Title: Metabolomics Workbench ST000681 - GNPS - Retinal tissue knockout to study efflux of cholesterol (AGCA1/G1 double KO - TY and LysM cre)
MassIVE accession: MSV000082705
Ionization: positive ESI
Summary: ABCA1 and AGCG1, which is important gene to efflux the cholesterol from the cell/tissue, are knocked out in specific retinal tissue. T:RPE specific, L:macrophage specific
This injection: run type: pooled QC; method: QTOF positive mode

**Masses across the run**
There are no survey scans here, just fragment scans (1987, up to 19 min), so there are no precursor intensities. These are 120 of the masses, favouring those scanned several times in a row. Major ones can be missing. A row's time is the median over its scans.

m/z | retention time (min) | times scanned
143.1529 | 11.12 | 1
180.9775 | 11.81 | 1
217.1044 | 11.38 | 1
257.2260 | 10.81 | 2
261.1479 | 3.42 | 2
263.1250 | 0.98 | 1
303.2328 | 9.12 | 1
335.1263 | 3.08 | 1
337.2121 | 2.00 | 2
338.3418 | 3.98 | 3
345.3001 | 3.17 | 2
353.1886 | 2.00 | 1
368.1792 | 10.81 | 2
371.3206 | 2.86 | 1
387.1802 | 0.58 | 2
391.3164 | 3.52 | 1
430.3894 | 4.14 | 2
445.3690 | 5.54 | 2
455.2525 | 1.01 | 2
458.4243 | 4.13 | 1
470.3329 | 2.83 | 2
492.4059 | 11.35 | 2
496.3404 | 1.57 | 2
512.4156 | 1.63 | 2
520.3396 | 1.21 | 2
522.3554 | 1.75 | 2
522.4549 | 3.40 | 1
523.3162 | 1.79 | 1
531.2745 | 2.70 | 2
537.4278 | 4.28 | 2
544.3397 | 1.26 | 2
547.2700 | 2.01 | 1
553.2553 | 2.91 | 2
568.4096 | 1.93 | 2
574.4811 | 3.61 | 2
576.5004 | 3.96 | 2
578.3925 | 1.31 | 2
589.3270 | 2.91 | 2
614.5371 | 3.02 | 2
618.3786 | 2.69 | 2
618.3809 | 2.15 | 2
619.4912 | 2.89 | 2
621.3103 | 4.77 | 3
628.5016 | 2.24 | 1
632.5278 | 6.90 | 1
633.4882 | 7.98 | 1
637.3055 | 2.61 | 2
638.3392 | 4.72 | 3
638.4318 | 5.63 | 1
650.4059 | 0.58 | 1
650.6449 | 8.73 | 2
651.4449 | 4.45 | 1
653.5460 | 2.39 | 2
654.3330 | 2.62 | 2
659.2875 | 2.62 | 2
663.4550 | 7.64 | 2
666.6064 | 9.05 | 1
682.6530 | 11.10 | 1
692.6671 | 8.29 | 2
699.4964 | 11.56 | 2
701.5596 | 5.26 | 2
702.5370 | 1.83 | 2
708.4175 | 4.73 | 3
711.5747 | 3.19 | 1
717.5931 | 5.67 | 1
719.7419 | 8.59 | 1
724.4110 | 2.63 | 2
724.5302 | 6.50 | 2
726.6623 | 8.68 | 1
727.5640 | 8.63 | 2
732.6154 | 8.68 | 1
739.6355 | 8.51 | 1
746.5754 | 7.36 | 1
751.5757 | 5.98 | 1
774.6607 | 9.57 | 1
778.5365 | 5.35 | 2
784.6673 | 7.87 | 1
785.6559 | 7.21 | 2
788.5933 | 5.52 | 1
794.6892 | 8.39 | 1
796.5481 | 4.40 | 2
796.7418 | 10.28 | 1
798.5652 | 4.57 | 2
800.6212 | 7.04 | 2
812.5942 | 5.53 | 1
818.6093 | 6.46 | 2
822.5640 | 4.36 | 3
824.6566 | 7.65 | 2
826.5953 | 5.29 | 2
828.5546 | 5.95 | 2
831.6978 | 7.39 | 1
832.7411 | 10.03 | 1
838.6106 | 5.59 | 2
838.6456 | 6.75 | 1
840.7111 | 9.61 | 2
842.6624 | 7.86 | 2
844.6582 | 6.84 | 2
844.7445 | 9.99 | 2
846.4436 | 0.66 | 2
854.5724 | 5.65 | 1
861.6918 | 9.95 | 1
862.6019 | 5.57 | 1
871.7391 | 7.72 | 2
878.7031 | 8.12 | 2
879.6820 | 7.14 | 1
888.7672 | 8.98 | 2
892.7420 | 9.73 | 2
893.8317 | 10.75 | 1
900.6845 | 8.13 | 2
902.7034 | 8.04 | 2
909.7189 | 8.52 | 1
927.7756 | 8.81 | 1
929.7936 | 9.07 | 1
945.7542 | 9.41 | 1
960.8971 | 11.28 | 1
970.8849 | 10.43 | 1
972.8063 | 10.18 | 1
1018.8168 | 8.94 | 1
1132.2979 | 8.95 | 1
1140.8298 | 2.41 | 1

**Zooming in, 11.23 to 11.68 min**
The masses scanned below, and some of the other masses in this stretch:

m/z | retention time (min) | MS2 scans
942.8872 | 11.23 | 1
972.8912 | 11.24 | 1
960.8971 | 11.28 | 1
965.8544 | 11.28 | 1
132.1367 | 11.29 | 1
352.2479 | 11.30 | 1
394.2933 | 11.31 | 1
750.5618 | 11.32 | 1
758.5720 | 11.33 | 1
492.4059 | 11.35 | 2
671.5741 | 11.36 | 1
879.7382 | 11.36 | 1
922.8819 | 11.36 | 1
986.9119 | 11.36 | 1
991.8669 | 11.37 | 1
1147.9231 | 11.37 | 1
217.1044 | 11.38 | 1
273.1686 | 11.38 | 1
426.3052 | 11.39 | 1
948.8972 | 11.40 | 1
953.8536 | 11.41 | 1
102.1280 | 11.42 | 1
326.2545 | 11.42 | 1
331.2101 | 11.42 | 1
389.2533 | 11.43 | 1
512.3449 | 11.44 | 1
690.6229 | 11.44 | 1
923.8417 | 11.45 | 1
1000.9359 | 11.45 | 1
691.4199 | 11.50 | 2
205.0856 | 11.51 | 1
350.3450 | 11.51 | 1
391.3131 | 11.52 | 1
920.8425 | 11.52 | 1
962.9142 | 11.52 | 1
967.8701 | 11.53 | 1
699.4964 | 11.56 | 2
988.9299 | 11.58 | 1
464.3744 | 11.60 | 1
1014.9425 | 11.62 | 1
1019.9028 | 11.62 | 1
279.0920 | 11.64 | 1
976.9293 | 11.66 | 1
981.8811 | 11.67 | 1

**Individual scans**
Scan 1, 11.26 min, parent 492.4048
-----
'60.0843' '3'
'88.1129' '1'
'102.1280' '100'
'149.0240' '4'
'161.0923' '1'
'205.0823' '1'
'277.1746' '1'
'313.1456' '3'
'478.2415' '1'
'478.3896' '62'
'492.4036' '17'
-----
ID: Ion formula probably C30H54NO4+. Confidence 0.50.
Peaks:
  102.1280 = C6H16N+
  478.3896 = C29H52NO4+
  492.4036 = precursor

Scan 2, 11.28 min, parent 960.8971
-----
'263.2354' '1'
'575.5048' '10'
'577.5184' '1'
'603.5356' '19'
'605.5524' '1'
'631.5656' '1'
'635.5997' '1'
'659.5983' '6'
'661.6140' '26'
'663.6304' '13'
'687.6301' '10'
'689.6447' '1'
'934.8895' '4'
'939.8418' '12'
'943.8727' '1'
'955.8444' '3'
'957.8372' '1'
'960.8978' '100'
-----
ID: [M+NH4]+ of TG 58:2, C61H114O6 (rule-based lipid annotation). Sum composition; the individual chains are not resolved.
Peaks:
  575.5048 = C37H67O4+
  577.5184 = C37H69O4+
  603.5356 = C39H71O4+
  659.5983 = C43H79O4+
  661.6140 = C43H81O4+
  663.6304 = C43H83O4+
  687.6301 = C45H83O4+
  689.6447 = C45H85O4+
  943.8727 = C61H115O6+
  960.8978 = precursor

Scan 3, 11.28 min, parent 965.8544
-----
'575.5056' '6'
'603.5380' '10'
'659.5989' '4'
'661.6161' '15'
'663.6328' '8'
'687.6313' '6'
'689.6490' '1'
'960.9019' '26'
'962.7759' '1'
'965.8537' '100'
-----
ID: Elutes with scan 2, and together they fit one molecule, C61H114O6, as [M+NH4]+ there and [M+Na]+ here. The ion is then C61H114NaO6+.
Peaks:
  575.5056 = C37H67O4+
  603.5380 = C39H71O4+
  661.6161 = C43H81O4+
  663.6328 = C43H83O4+
  687.6313 = C45H83O4+
  965.8537 = precursor

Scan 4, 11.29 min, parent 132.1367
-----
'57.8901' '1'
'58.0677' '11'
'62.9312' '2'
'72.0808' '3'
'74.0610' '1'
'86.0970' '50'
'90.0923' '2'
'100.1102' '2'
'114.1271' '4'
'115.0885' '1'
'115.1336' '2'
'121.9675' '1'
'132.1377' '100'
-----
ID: Fragments with one fitting formula: 114.1271 C7H16N+, 86.0970 C5H12N+, 72.0808 C4H10N+. Commonly read as 86.0970 (leucine or isoleucine immonium), though other structures fit.

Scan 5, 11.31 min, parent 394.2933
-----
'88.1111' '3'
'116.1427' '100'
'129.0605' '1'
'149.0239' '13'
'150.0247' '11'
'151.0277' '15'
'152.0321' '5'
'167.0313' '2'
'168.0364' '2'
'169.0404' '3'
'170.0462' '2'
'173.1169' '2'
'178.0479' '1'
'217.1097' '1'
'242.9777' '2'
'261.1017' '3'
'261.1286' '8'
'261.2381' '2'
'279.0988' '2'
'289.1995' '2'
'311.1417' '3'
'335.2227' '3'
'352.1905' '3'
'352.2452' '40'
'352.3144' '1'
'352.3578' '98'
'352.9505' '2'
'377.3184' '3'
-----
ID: Losses from the precursor: C3H6 to 352.2452. Fragments with one fitting formula: 116.1427 C7H18N+.

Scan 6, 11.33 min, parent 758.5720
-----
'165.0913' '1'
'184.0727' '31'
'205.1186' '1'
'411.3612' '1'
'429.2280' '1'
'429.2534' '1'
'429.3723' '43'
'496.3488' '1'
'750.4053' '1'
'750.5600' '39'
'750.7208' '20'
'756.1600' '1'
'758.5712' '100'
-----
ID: [M+H]+ of PC 34:2, C42H80NO8P (rule-based lipid annotation). Sum composition; the individual chains are not resolved.
Peaks:
  184.0727 = C5H15NO4P+
  429.3723 = C29H49O2+
  758.5712 = precursor

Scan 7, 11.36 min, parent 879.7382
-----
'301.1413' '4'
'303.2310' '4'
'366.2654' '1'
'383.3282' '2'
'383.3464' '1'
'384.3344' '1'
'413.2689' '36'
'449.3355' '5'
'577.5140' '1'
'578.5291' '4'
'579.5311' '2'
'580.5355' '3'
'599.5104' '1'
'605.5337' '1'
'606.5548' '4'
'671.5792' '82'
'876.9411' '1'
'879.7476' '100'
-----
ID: Ion formula probably C57H99O6+. This scan alone may not settle the call.

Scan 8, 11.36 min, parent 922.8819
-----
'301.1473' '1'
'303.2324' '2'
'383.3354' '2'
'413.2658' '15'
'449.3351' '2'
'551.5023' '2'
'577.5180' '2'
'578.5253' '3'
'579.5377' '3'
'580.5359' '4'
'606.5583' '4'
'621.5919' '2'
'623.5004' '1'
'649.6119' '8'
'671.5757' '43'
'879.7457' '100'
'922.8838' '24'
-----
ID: The ion is C58H116NO6+. Some main peaks are unassigned, so the spectrum may be mixed.

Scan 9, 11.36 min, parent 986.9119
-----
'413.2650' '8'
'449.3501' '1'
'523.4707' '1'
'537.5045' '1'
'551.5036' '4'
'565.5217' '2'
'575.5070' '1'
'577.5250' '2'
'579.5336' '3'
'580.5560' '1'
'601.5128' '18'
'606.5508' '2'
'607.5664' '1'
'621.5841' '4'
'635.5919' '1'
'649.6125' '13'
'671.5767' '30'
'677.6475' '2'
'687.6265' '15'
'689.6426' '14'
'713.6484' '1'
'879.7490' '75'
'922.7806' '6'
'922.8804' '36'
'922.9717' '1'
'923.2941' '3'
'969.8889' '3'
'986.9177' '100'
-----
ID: Ion formula probably C63H120NO6+.

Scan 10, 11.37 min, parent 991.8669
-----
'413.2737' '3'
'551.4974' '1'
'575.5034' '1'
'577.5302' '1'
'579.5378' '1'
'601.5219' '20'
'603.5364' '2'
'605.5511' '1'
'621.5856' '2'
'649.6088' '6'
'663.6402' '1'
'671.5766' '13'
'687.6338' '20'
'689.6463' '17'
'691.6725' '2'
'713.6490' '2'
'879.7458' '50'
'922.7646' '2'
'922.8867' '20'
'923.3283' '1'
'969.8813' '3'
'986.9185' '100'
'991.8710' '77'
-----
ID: Ion formula probably C63H116NaO6+.

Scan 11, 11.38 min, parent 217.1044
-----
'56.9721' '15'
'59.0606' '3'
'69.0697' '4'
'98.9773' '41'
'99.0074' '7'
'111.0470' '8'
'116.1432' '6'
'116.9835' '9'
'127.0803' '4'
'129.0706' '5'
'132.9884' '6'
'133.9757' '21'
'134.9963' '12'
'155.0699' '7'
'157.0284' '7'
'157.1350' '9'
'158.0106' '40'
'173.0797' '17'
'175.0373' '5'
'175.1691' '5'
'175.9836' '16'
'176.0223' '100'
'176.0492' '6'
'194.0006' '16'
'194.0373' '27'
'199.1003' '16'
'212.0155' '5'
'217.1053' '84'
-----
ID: No annotation.

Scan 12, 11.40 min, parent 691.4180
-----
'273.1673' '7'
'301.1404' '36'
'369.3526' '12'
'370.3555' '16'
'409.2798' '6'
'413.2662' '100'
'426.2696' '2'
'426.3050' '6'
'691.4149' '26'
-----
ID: Ion formula probably C40H60NaO8+. Confidence 0.68.
Peaks:
  369.3526 = C27H45+
  409.2798 = C20H41O8+
  691.4149 = precursor

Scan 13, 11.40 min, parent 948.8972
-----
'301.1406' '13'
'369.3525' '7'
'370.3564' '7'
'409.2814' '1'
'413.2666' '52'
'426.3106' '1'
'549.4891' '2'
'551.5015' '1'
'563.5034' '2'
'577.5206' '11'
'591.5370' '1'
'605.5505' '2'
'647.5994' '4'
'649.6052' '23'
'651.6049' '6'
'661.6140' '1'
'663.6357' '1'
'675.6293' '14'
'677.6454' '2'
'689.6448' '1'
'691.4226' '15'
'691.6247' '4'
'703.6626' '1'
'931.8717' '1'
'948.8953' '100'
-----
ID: Lipid: TG 57:1 (C60H114O6, [M+NH4]+). Only the total of carbons and double bonds is known.
Peaks:
  369.3525 = C27H45+
  577.5206 = C37H69O4+
  605.5505 = C39H73O4+
  647.5994 = C42H79O4+
  675.6293 = C44H83O4+
  691.6247 = C44H83O5+
  948.8953 = precursor

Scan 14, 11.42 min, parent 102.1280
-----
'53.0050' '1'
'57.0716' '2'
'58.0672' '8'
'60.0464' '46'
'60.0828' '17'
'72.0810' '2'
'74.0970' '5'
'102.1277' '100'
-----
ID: Ion C6H16N+, likely [M+H]+ of C6H15N; structure open.

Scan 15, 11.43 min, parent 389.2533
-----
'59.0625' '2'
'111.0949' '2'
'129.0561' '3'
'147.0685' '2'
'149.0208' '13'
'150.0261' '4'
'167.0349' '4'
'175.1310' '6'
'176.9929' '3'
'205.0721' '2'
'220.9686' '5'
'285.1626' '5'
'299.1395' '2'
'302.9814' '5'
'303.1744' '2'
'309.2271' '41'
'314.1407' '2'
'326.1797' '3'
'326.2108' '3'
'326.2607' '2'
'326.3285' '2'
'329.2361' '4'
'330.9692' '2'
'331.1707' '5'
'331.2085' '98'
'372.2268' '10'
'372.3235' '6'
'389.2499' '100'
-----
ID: Ranked ion formulas (unconfirmed): C19H34N4NaO3+ 0.18.

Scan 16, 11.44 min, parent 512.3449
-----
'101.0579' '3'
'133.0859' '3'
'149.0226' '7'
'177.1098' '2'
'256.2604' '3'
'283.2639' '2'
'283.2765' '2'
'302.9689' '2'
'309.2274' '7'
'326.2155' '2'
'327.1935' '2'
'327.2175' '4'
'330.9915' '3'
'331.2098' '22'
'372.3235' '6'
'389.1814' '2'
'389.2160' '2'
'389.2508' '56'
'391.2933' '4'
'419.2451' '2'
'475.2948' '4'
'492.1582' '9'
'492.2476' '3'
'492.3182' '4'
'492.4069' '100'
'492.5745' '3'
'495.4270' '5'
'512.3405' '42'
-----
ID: Ion formula probably C25H46N5O6+. This spectrum alone may not be enough to confirm it.

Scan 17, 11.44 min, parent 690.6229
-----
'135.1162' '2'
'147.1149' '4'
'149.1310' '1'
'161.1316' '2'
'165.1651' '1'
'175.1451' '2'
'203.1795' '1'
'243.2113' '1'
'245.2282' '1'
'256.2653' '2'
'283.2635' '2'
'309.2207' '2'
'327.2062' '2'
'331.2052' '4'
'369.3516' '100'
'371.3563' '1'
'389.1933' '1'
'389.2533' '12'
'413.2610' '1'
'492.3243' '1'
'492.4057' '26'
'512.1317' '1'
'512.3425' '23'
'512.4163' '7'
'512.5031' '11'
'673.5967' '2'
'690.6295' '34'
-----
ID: [M+NH4]+ of CE 20:4, C47H76O2 (rule-based lipid annotation). The chain is known only by its carbons and double bonds.
Peaks:
  369.3516 = C27H45+

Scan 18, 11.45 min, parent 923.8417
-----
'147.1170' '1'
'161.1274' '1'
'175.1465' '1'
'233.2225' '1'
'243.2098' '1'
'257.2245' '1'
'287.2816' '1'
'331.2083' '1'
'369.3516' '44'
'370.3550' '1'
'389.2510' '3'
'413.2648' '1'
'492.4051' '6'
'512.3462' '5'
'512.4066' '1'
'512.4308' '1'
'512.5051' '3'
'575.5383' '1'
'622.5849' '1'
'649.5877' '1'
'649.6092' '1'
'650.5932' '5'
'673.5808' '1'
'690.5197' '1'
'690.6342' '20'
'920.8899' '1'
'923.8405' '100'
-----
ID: Ion formula probably C59H112NaO5+.
Peaks:
  369.3516 = C27H45+
  923.8405 = precursor

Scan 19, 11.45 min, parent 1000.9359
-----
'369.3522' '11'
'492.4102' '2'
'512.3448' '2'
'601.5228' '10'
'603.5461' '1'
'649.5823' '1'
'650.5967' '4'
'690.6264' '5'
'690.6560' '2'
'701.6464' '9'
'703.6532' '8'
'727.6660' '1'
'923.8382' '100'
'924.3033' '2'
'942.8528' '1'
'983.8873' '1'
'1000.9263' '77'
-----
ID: Ion formula probably C64H122NO6+.
Peaks:
  369.3522 = C27H45+
  601.5228 = C39H69O4+
  701.6464 = C46H85O4+
  703.6532 = C46H87O4+
  923.8382 = C61H111O5+
  1000.9263 = precursor

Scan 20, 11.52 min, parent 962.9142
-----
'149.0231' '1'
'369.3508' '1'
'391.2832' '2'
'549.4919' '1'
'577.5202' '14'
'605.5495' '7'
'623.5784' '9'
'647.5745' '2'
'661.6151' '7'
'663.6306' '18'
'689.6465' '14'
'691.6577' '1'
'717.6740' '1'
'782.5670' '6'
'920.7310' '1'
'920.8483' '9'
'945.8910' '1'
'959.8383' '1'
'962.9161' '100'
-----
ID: The ion is C61H120NO6+. Confidence 1.00. Likely class: Glycerolipids.
Peaks:
  149.0231 = C8H5O3+
  369.3508 = C27H45+
  391.2832 = C24H39O4+
  577.5202 = C37H69O4+
  605.5495 = C39H73O4+
  661.6151 = C43H81O4+
  663.6306 = C43H83O4+
  689.6465 = C45H85O4+
  962.9161 = precursor

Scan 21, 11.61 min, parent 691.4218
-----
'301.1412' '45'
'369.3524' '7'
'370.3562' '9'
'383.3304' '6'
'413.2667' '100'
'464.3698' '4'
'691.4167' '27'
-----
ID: Ion formula probably C40H60NaO8+. This scan alone may not settle the call. Confidence 0.76.
Peaks:
  369.3524 = C27H45+
  691.4167 = precursor

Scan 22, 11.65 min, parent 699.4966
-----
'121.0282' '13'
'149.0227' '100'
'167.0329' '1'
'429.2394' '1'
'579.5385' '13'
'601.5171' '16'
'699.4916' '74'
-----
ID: Ion C37H73NaO8P+, likely [M+Na]+ of C37H73O8P; structure open. Confidence 0.72. Likely class: Glycerophospholipids. This scan alone may not settle the call.
Peaks:
  121.0282 = C7H5O2+
  149.0227 = C8H5O3+
  601.5171 = C37H70NaO4+
  699.4916 = precursor

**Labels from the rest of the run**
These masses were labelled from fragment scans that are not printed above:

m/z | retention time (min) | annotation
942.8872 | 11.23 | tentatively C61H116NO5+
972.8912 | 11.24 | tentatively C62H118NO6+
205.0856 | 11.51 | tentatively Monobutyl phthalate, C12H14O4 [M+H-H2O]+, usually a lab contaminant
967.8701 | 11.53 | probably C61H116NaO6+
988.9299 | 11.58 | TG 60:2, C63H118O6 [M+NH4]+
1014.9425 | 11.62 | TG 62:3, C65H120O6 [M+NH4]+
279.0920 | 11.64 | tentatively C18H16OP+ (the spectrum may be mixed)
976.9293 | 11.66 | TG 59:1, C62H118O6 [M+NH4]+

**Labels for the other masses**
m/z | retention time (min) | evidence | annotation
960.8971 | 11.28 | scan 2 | TG 58:2, C61H114O6 [M+NH4]+
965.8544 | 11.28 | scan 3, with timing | probably [M+Na]+ of the molecule that gives 960.8971 (TG 58:2)
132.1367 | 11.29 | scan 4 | unassigned
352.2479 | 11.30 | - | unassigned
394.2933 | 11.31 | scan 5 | unassigned
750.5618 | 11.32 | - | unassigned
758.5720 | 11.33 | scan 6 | PC 34:2, C42H80NO8P [M+H]+
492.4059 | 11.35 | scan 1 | tentatively C30H54NO4+
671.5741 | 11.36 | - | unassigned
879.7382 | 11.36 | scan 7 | tentatively C57H99O6+
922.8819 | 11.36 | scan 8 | probably C58H116NO6+ (the spectrum may be mixed)
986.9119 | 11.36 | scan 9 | tentatively C63H120NO6+
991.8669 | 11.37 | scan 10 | tentatively C63H116NaO6+
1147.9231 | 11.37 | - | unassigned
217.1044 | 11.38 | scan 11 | unassigned
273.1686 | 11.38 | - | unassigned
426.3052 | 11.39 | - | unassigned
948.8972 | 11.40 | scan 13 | TG 57:1, C60H114O6 [M+NH4]+
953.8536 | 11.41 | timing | probably [M+Na]+ of the molecule that gives 948.8972 (TG 57:1)
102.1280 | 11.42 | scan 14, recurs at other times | probably C6H15N [M+H]+ (perhaps background, or a peak's tail)
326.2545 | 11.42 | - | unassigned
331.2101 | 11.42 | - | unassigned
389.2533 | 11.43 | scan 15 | unassigned
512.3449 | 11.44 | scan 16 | tentatively C25H46N5O6+
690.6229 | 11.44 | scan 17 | CE 20:4, C47H76O2 [M+NH4]+
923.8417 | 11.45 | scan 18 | tentatively C59H112NaO5+
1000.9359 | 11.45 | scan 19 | tentatively C64H122NO6+
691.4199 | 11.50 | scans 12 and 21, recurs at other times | tentatively C40H60NaO8+ (perhaps background, or a peak's tail)
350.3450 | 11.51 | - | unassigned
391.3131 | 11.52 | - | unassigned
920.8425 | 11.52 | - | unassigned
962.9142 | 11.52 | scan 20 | C61H120NO6+
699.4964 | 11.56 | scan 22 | probably C37H73O8P [M+Na]+
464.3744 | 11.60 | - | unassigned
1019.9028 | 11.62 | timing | probably [M+Na]+ of the molecule that gives 1014.9425 (TG 62:3)
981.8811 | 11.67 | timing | probably [M+Na]+ of the molecule that gives 976.9293 (TG 59:1)

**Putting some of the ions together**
- At 11.28 min, 2 masses probably come from one molecule, TG 58:2 (C61H114O6): 960.8971 [M+NH4]+ and 965.8544 [M+Na]+.
- At 11.40 min, 2 masses probably come from one molecule, TG 57:1 (C60H114O6): 948.8972 [M+NH4]+ and 953.8536 [M+Na]+.
- At 11.62 min, 2 masses probably come from one molecule, TG 62:3 (C65H120O6): 1014.9425 [M+NH4]+ and 1019.9028 [M+Na]+.
- At 11.66 min, 2 masses probably come from one molecule, TG 59:1 (C62H118O6): 976.9293 [M+NH4]+ and 981.8811 [M+Na]+.